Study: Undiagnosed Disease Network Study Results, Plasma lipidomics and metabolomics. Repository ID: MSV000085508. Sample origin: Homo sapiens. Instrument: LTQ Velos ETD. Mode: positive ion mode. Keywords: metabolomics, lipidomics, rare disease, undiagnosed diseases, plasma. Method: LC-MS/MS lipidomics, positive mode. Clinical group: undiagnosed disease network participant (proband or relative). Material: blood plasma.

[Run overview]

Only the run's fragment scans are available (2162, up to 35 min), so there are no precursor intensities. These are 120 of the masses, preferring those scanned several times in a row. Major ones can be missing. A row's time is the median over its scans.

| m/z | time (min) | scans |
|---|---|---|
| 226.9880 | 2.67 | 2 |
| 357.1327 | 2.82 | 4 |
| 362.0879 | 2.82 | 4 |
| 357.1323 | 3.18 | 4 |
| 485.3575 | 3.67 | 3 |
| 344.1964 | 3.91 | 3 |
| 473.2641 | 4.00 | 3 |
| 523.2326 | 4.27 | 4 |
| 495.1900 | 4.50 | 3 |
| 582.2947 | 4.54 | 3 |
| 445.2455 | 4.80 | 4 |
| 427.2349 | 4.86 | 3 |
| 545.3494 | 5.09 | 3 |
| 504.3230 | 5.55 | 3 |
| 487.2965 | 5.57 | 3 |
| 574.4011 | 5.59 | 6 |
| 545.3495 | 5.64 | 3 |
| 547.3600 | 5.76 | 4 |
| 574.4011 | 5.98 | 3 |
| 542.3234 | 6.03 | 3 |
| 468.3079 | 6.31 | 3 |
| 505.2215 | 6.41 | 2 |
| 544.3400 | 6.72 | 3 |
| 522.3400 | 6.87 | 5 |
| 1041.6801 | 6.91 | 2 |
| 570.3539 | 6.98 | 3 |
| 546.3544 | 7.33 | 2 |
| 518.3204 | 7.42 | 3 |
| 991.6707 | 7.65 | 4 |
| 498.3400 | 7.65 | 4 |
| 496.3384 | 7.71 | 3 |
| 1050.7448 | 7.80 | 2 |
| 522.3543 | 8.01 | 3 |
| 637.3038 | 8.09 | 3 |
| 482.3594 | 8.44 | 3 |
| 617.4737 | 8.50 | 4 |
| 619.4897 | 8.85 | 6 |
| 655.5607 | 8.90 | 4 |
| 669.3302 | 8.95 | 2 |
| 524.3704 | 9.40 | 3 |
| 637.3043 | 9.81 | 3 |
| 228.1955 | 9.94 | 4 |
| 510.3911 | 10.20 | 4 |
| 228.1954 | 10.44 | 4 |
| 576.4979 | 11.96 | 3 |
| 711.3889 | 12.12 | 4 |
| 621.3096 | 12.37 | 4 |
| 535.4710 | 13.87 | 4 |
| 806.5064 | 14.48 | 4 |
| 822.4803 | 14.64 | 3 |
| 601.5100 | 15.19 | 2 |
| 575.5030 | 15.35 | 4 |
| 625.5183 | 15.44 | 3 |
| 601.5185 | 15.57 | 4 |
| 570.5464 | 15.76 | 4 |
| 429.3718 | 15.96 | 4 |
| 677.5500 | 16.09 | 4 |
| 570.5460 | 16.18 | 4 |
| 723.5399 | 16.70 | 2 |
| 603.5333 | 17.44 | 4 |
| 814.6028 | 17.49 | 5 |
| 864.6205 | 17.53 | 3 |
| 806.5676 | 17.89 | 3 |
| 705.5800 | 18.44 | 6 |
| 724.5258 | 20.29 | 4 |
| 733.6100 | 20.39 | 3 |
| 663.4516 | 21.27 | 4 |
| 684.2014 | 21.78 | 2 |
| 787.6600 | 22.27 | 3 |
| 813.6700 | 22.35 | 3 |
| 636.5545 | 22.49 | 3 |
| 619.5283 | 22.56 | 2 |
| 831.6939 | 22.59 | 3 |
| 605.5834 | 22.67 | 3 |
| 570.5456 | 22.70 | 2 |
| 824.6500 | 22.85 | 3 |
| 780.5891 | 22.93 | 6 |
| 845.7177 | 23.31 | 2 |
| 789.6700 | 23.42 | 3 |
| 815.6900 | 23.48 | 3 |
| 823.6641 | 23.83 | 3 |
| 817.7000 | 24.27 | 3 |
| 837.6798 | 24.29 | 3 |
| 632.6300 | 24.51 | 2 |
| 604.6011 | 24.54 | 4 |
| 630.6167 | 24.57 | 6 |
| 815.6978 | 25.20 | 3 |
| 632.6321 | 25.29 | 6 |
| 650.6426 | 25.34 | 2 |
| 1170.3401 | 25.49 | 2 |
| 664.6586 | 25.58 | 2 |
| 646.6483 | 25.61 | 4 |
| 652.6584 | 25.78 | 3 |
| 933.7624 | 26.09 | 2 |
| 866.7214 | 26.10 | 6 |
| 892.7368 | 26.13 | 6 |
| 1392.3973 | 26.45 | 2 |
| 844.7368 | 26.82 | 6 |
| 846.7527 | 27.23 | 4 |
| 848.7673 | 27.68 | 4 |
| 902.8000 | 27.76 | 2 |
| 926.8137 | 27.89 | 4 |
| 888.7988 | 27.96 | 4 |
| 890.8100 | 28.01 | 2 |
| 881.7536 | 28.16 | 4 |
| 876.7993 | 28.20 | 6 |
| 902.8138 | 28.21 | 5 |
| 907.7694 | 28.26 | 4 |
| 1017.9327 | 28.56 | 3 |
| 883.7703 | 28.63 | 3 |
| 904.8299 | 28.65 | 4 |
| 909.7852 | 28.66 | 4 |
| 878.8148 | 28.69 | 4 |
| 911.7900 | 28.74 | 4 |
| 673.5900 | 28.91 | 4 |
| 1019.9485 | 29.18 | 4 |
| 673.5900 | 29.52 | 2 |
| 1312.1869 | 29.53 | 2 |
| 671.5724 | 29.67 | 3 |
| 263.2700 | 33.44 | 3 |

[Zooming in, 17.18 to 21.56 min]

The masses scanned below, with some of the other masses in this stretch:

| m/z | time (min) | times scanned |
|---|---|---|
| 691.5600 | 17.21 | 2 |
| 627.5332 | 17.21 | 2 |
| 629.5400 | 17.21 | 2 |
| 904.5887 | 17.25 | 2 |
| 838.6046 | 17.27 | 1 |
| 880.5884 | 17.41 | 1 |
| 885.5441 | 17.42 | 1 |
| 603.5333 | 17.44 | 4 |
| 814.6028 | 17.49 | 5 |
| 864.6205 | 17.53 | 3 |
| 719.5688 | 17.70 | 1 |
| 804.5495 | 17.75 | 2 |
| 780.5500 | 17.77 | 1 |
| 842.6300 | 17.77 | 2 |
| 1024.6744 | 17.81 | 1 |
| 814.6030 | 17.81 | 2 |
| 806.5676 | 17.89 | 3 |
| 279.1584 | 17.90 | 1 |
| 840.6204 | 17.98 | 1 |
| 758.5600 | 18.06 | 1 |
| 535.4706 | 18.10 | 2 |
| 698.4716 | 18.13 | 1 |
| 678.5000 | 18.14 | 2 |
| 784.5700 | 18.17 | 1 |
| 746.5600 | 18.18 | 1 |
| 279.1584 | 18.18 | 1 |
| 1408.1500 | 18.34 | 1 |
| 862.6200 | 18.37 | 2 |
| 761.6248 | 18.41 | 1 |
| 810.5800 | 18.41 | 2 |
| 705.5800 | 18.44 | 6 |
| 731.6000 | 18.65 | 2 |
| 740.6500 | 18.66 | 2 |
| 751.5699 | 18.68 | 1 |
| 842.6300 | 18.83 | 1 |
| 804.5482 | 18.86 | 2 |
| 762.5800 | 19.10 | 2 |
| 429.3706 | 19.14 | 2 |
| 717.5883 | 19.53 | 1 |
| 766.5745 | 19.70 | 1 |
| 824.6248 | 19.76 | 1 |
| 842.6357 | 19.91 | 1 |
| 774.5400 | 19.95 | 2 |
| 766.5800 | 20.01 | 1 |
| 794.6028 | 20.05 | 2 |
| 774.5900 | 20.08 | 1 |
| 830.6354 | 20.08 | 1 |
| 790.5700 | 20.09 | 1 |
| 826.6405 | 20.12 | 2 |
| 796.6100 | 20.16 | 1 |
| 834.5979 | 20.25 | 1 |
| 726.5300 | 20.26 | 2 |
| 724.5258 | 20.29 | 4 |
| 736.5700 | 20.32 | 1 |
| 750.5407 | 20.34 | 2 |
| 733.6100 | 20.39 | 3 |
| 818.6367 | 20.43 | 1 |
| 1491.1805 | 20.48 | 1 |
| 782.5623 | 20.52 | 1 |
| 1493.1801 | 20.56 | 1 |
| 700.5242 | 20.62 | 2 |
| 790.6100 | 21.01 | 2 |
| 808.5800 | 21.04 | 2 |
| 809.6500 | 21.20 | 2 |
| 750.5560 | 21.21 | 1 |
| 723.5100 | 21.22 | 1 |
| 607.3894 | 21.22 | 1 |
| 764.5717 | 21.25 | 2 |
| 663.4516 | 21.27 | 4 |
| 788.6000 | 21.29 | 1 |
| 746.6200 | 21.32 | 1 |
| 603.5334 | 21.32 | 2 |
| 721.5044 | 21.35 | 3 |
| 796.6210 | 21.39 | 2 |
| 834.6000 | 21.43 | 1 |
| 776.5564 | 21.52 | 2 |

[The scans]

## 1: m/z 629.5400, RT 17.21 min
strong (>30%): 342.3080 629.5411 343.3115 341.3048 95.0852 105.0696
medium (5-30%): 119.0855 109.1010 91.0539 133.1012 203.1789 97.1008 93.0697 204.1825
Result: Ion formula probably C41H71O4+. (p = 0.82) Class: Glycerolipids. The selected precursor is its M+2 isotope peak.

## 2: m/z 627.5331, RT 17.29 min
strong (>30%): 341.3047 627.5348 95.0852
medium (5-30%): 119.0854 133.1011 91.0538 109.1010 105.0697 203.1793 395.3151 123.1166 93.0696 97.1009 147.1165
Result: Ion formula probably C41H71O4+.
Fragment ions: m/z 91.0538 C7H7+; m/z 93.0696 C7H9+; m/z 95.0852 C7H11+; m/z 97.1009 C7H13+; m/z 105.0697 C8H9+; m/z 109.1010 C8H13+; m/z 119.0854 C9H11+; m/z 123.1166 C9H15+; m/z 133.1011 C10H13+; m/z 147.1165 C11H15+; m/z 203.1793 C15H23+; m/z 341.3047 C21H41O3+; m/z 395.3151 C24H43O4+; m/z 627.5348 C41H71O4+ precursor

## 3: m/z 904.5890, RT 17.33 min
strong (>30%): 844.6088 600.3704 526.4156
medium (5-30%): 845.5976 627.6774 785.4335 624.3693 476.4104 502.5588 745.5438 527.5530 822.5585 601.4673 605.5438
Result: Ion formula probably C47H87NO13P+. (p = 0.54).
Fragment ions: m/z 476.4104 C30H54NO3+; m/z 527.5530 C38H71+; m/z 601.4673 C34H65O8+; m/z 624.3693 C26H59NO13P+

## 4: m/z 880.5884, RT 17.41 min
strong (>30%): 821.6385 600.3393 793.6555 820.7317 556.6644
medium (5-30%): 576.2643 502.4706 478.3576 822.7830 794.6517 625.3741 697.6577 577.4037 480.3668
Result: Ion formula probably C45H87NO13P+. This scan alone may not settle the call. Some main peaks are unassigned, so the spectrum may be mixed.

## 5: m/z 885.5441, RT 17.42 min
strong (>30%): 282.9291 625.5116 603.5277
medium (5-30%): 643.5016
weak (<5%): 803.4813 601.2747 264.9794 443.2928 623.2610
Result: Ion formula probably C45H83NaO13P+. This scan alone may not settle the call.

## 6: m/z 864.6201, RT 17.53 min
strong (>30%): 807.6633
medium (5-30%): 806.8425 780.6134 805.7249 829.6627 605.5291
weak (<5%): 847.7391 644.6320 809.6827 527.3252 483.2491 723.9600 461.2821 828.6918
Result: Ion formula probably C46H90NO11S+. This scan alone may not settle the call. Some main peaks are unassigned, so the spectrum may be mixed.

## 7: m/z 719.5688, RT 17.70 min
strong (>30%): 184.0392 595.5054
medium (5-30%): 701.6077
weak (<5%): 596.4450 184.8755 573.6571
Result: Ranked ion formulas (unconfirmed): C39H80N2O7P+, score 0.12.

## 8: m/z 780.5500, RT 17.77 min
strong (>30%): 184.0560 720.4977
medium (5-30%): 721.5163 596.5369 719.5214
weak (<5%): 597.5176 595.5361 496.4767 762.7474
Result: Ion formula probably C44H79NO8P+. (p = 0.82).
Fragment ions: m/z 720.4977 C41H71NO7P+ loss of C3H8O; m/z 721.5163 C42H74O7P+ loss of C2H5NO

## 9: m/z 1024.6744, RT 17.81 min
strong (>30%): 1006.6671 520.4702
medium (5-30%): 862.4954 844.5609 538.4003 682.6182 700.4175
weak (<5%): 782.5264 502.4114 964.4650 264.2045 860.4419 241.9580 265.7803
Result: Ion formula probably C52H98NO18+. This scan alone may not settle the call. (p = 0.71).
Fragment ions: m/z 782.5264 C39H76NO14+; m/z 844.5609 C41H82NO16+ loss of C11H16O2; m/z 1006.6671 C52H96NO17+ loss of H2O

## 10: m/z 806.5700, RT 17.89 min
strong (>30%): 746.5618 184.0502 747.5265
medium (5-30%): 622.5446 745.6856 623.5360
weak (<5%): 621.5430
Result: Ion formula probably C46H81NO8P+. This scan alone may not settle the call. (p = 0.60).
Fragment ions: m/z 746.5618 C45H79O6P+•

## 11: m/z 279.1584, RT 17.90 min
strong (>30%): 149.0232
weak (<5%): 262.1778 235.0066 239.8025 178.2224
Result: Likely formula C16H22O4 ([M+H]+, ion C16H23O4+). (p = 0.77). Class: Benzene and substituted derivatives.
Chance of each structure for C16H22O4 [M+H]+: 27% Dibutyl phthalate, CCCCOC(=O)c1ccccc1C(=O)OCCCC; 8% Diisobutyl phthalate, CC(C)COC(=O)c1ccccc1C(=O)OCC(C)C; 7% Octyl hydrogen phthalate, CCCCCCCCOC(=O)c1ccccc1C(=O)O; 58% other
Fragment ions: m/z 149.0232 C8H5O3+ loss of C8H18O

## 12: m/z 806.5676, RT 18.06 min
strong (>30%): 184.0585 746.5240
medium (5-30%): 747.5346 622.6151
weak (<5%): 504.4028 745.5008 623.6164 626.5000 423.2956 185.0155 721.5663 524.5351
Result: Ion formula probably C46H81NO8P+.

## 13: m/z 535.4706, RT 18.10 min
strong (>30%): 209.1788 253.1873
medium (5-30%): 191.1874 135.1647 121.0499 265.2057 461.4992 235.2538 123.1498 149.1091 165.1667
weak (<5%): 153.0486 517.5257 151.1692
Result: Composition C34H63O4+; not identified further. This scan alone may not settle the call. Some main peaks are unassigned, so the spectrum may be mixed.

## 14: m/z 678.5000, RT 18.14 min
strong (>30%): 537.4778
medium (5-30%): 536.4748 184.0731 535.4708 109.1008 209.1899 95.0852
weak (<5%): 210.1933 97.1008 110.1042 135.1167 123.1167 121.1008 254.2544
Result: Ion formula probably C44H69ClNO2+. This scan alone may not settle the call.

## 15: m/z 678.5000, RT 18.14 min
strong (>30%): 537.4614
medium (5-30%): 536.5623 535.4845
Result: Ion formula probably C44H69ClNO2+. This scan alone may not settle the call.

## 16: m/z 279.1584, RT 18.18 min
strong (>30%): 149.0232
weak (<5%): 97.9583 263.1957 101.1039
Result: Likely formula C16H22O4 ([M+H]+, ion C16H23O4+). (p = 0.77).
Chance of each structure for C16H22O4 [M+H]+: 27% Dibutyl phthalate, CCCCOC(=O)c1ccccc1C(=O)OCCCC; 7% Diisobutyl phthalate, CC(C)COC(=O)c1ccccc1C(=O)OCC(C)C; 6% Octyl hydrogen phthalate, CCCCCCCCOC(=O)c1ccccc1C(=O)O; 60% other
Fragment ions: m/z 149.0232 C8H5O3+ loss of C8H18O

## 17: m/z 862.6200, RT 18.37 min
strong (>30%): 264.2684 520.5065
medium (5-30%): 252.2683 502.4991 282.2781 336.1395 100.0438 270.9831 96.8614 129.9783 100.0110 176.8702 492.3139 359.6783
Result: Tentatively the lipid Hex2Cer 34:1;O2 (C46H87NO13, [M+H]+). (p = 0.68).
Fragment ions: m/z 252.2683 C17H34N+; m/z 264.2684 C18H34N+; m/z 282.2781 C18H36NO+; m/z 492.3139 C24H46NO9+; m/z 502.4991 C34H64NO+; m/z 520.5065 C34H66NO2+

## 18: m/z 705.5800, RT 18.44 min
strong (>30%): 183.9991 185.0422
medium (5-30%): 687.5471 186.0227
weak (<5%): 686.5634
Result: Ion formula probably C40H82O7P+. This scan alone may not settle the call.

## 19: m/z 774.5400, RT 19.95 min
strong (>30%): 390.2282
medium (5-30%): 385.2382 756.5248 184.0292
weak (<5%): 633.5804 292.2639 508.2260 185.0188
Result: Ion formula probably C45H77NO7P+. This scan alone may not settle the call.

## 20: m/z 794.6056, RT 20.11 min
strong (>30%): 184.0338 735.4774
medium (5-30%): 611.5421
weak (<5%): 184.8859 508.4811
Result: Ion formula probably C46H85NO7P+. This scan alone may not settle the call. Some main peaks are unassigned, so the spectrum may be mixed.

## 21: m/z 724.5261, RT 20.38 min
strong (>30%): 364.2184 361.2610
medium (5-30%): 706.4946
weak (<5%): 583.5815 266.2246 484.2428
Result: Probably PE 36:3, C41H76NO8P, as [M+H-H2O]+. This scan alone may not settle the call. (p = 0.74).
Fragment ions: m/z 361.2610 C22H35NO3+•; m/z 706.4946 C41H71O7P+•

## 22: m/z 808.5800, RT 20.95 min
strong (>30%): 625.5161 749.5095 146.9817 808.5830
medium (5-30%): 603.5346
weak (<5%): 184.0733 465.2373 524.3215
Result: Ion formula probably C44H84NNaO8P+. (p = 0.64).
Fragment ions: m/z 146.9817 C2H5NaO4P+; m/z 603.5346 C39H71O4+; m/z 749.5095 C41H75NaO8P+ loss of C3H9N; m/z 808.5830 C44H84NNaO8P+ precursor

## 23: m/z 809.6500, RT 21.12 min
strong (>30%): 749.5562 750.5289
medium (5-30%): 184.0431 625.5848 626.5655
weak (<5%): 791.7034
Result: Ion formula probably C47H90N2O6P+. This scan alone may not settle the call. Some main peaks are unassigned, so the spectrum may be mixed.

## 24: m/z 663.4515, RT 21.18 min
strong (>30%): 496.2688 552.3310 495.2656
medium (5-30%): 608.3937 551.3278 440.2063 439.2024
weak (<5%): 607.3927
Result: Likely Tris(2,4-di-tert-butylphenyl)phosphate, CC(C)(C)c1ccc(OP(=O)(Oc2ccc(C(C)(C)C)cc2C(C)(C)C)Oc2ccc(C(C)(C)C)cc2C(C)(C)C)c(C(C)(C)C)c1 (C42H63O4P, [M+H]+).

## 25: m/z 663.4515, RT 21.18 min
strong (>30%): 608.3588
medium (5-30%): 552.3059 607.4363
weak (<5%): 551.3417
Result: Composition C42H64O4P+; not identified further. This scan alone may not settle the call. Some main peaks are unassigned, so the spectrum may be mixed.

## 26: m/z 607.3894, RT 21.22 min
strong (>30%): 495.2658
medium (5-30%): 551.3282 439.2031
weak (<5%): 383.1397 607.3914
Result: Likely formula C38H55O4P ([M+H]+, ion C38H56O4P+). (p = 0.88).
Chance of each structure for C38H55O4P [M+H]+: 16% CC(C)(C)c1ccc(OP(=O)(Oc2ccc(C(C)(C)C)cc2C(C)(C)C)Oc2ccc(C(C)(C)C)cc2C(C)(C)C)cc1 (in silico); 4% (2-tert-butylphenyl) bis(2,4-ditert-butylphenyl) phosphate, CC(C)(C)c1ccc(OP(=O)(Oc2ccccc2C(C)(C)C)Oc2ccc(C(C)(C)C)cc2C(C)(C)C)c(C(C)(C)C)c1; 80% other
Fragment ions: m/z 439.2031 C26H32O4P+ loss of C12H24; m/z 495.2658 C30H40O4P+ loss of C8H16; m/z 551.3282 C34H48O4P+ loss of C4H8; m/z 607.3914 C38H56O4P+ precursor

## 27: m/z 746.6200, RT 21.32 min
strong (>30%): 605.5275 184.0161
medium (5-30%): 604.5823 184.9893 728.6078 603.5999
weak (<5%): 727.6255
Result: Ranked ion formulas (unconfirmed): C46H85NO4P+, score 0.18.

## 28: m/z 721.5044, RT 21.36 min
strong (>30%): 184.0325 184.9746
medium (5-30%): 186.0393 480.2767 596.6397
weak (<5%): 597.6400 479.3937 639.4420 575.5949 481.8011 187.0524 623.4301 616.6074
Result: Ion formula probably C38H73O12+. This scan alone may not settle the call.

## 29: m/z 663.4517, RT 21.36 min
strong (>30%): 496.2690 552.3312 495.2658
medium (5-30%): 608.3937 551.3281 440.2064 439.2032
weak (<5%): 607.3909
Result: Likely Tris(2,4-di-tert-butylphenyl)phosphate, CC(C)(C)c1ccc(OP(=O)(Oc2ccc(C(C)(C)C)cc2C(C)(C)C)Oc2ccc(C(C)(C)C)cc2C(C)(C)C)c(C(C)(C)C)c1 (C42H63O4P, [M+H]+).

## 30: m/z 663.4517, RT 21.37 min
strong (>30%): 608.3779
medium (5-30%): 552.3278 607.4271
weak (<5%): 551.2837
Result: Composition C42H64O4P+; not identified further. This scan alone may not settle the call. Some main peaks are unassigned, so the spectrum may be mixed.

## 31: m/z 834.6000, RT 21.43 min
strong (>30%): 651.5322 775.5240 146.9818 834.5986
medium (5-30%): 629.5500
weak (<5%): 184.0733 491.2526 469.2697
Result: Ion formula probably C46H86NNaO8P+. (p = 0.59).
Fragment ions: m/z 146.9818 C2H5NaO4P+; m/z 775.5240 C43H77NaO8P+ loss of C3H9N; m/z 834.5986 C46H86NNaO8P+ precursor

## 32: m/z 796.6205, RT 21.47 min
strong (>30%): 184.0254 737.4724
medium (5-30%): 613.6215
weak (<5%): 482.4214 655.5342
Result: Ion formula probably C46H87NO7P+.

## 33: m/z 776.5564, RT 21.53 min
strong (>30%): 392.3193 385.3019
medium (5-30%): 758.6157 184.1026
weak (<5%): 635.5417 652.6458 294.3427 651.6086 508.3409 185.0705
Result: Composition C45H79NO7P+; not identified further. This scan alone may not settle the call. (p = 0.90)

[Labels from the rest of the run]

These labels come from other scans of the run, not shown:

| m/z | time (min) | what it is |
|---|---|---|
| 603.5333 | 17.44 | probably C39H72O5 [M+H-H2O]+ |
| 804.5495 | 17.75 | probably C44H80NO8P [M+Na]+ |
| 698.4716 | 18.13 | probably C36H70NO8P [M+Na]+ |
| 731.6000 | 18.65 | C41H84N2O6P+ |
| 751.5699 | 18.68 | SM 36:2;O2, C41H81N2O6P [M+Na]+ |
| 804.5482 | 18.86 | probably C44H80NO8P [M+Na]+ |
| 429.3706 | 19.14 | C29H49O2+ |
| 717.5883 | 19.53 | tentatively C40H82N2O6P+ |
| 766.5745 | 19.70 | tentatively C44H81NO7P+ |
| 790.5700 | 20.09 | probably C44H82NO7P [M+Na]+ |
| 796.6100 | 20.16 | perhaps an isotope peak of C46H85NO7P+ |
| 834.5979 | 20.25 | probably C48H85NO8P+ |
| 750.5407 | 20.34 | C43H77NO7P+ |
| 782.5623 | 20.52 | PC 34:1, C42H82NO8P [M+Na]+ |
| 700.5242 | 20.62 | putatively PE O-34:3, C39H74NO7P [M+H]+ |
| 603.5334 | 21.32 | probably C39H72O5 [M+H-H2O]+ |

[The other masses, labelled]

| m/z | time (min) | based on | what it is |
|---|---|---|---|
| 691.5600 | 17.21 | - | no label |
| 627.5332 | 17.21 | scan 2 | tentatively C41H71O4+ |
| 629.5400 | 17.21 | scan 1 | perhaps an isotope peak of C41H71O4+ |
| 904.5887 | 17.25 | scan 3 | tentatively C47H87NO13P+ |
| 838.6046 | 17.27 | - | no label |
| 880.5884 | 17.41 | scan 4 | tentatively C45H87NO13P+ (the spectrum may be mixed) |
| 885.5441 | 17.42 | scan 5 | tentatively C45H83NaO13P+ |
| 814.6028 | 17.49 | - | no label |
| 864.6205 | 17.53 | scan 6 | tentatively C46H90NO11S+ (the spectrum may be mixed) |
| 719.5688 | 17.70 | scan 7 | no label |
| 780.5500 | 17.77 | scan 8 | tentatively C44H79NO8P+ |
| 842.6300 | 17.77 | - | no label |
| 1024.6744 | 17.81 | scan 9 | tentatively C52H98NO18+ |
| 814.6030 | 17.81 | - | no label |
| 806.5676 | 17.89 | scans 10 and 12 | tentatively C46H81NO8P+ |
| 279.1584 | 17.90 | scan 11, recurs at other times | probably C16H22O4 [M+H]+ (perhaps background, or a peak's tail) |
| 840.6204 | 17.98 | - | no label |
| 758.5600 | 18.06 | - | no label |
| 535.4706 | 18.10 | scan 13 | probably C34H63O4+ (the spectrum may be mixed) |
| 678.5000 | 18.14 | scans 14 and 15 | tentatively C44H69ClNO2+ |
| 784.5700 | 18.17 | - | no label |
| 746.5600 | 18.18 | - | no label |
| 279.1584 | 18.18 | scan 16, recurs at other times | probably C16H22O4 [M+H]+ (perhaps background, or a peak's tail) |
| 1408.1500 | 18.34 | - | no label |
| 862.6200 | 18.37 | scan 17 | tentatively Hex2Cer 34:1;O2, C46H87NO13 [M+H]+ |
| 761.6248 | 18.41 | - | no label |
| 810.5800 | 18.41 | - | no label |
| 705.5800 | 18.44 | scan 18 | tentatively C40H82O7P+ |
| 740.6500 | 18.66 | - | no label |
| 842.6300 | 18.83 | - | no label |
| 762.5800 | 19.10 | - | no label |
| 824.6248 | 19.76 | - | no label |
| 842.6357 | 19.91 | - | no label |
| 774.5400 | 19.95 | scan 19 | tentatively C45H77NO7P+ |
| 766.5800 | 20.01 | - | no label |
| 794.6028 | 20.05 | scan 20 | tentatively C46H85NO7P+ (the spectrum may be mixed) |
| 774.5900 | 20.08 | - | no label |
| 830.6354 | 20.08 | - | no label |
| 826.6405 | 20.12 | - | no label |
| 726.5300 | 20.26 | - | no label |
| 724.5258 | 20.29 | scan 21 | likely PE 36:3, C41H76NO8P [M+H-H2O]+ |
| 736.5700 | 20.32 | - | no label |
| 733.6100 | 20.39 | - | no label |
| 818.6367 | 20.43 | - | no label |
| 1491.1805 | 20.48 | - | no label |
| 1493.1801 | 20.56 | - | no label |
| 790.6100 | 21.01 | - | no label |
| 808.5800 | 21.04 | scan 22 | tentatively C44H84NNaO8P+ |
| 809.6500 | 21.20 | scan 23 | tentatively C47H90N2O6P+ (the spectrum may be mixed) |
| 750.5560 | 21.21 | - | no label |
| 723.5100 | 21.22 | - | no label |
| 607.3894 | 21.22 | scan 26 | probably C38H55O4P [M+H]+ |
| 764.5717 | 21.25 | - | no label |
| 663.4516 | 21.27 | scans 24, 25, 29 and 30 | likely Tris(2,4-di-tert-butylphenyl)phosphate, C42H63O4P [M+H]+, usually a lab contaminant |
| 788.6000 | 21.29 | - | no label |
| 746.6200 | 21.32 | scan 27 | no label |
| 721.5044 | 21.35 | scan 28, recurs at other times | tentatively C38H73O12+ (perhaps background, or a peak's tail) |
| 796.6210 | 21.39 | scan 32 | tentatively C46H87NO7P+ |
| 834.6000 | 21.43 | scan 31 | tentatively C46H86NNaO8P+ |
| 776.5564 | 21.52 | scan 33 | probably C45H79NO7P+ |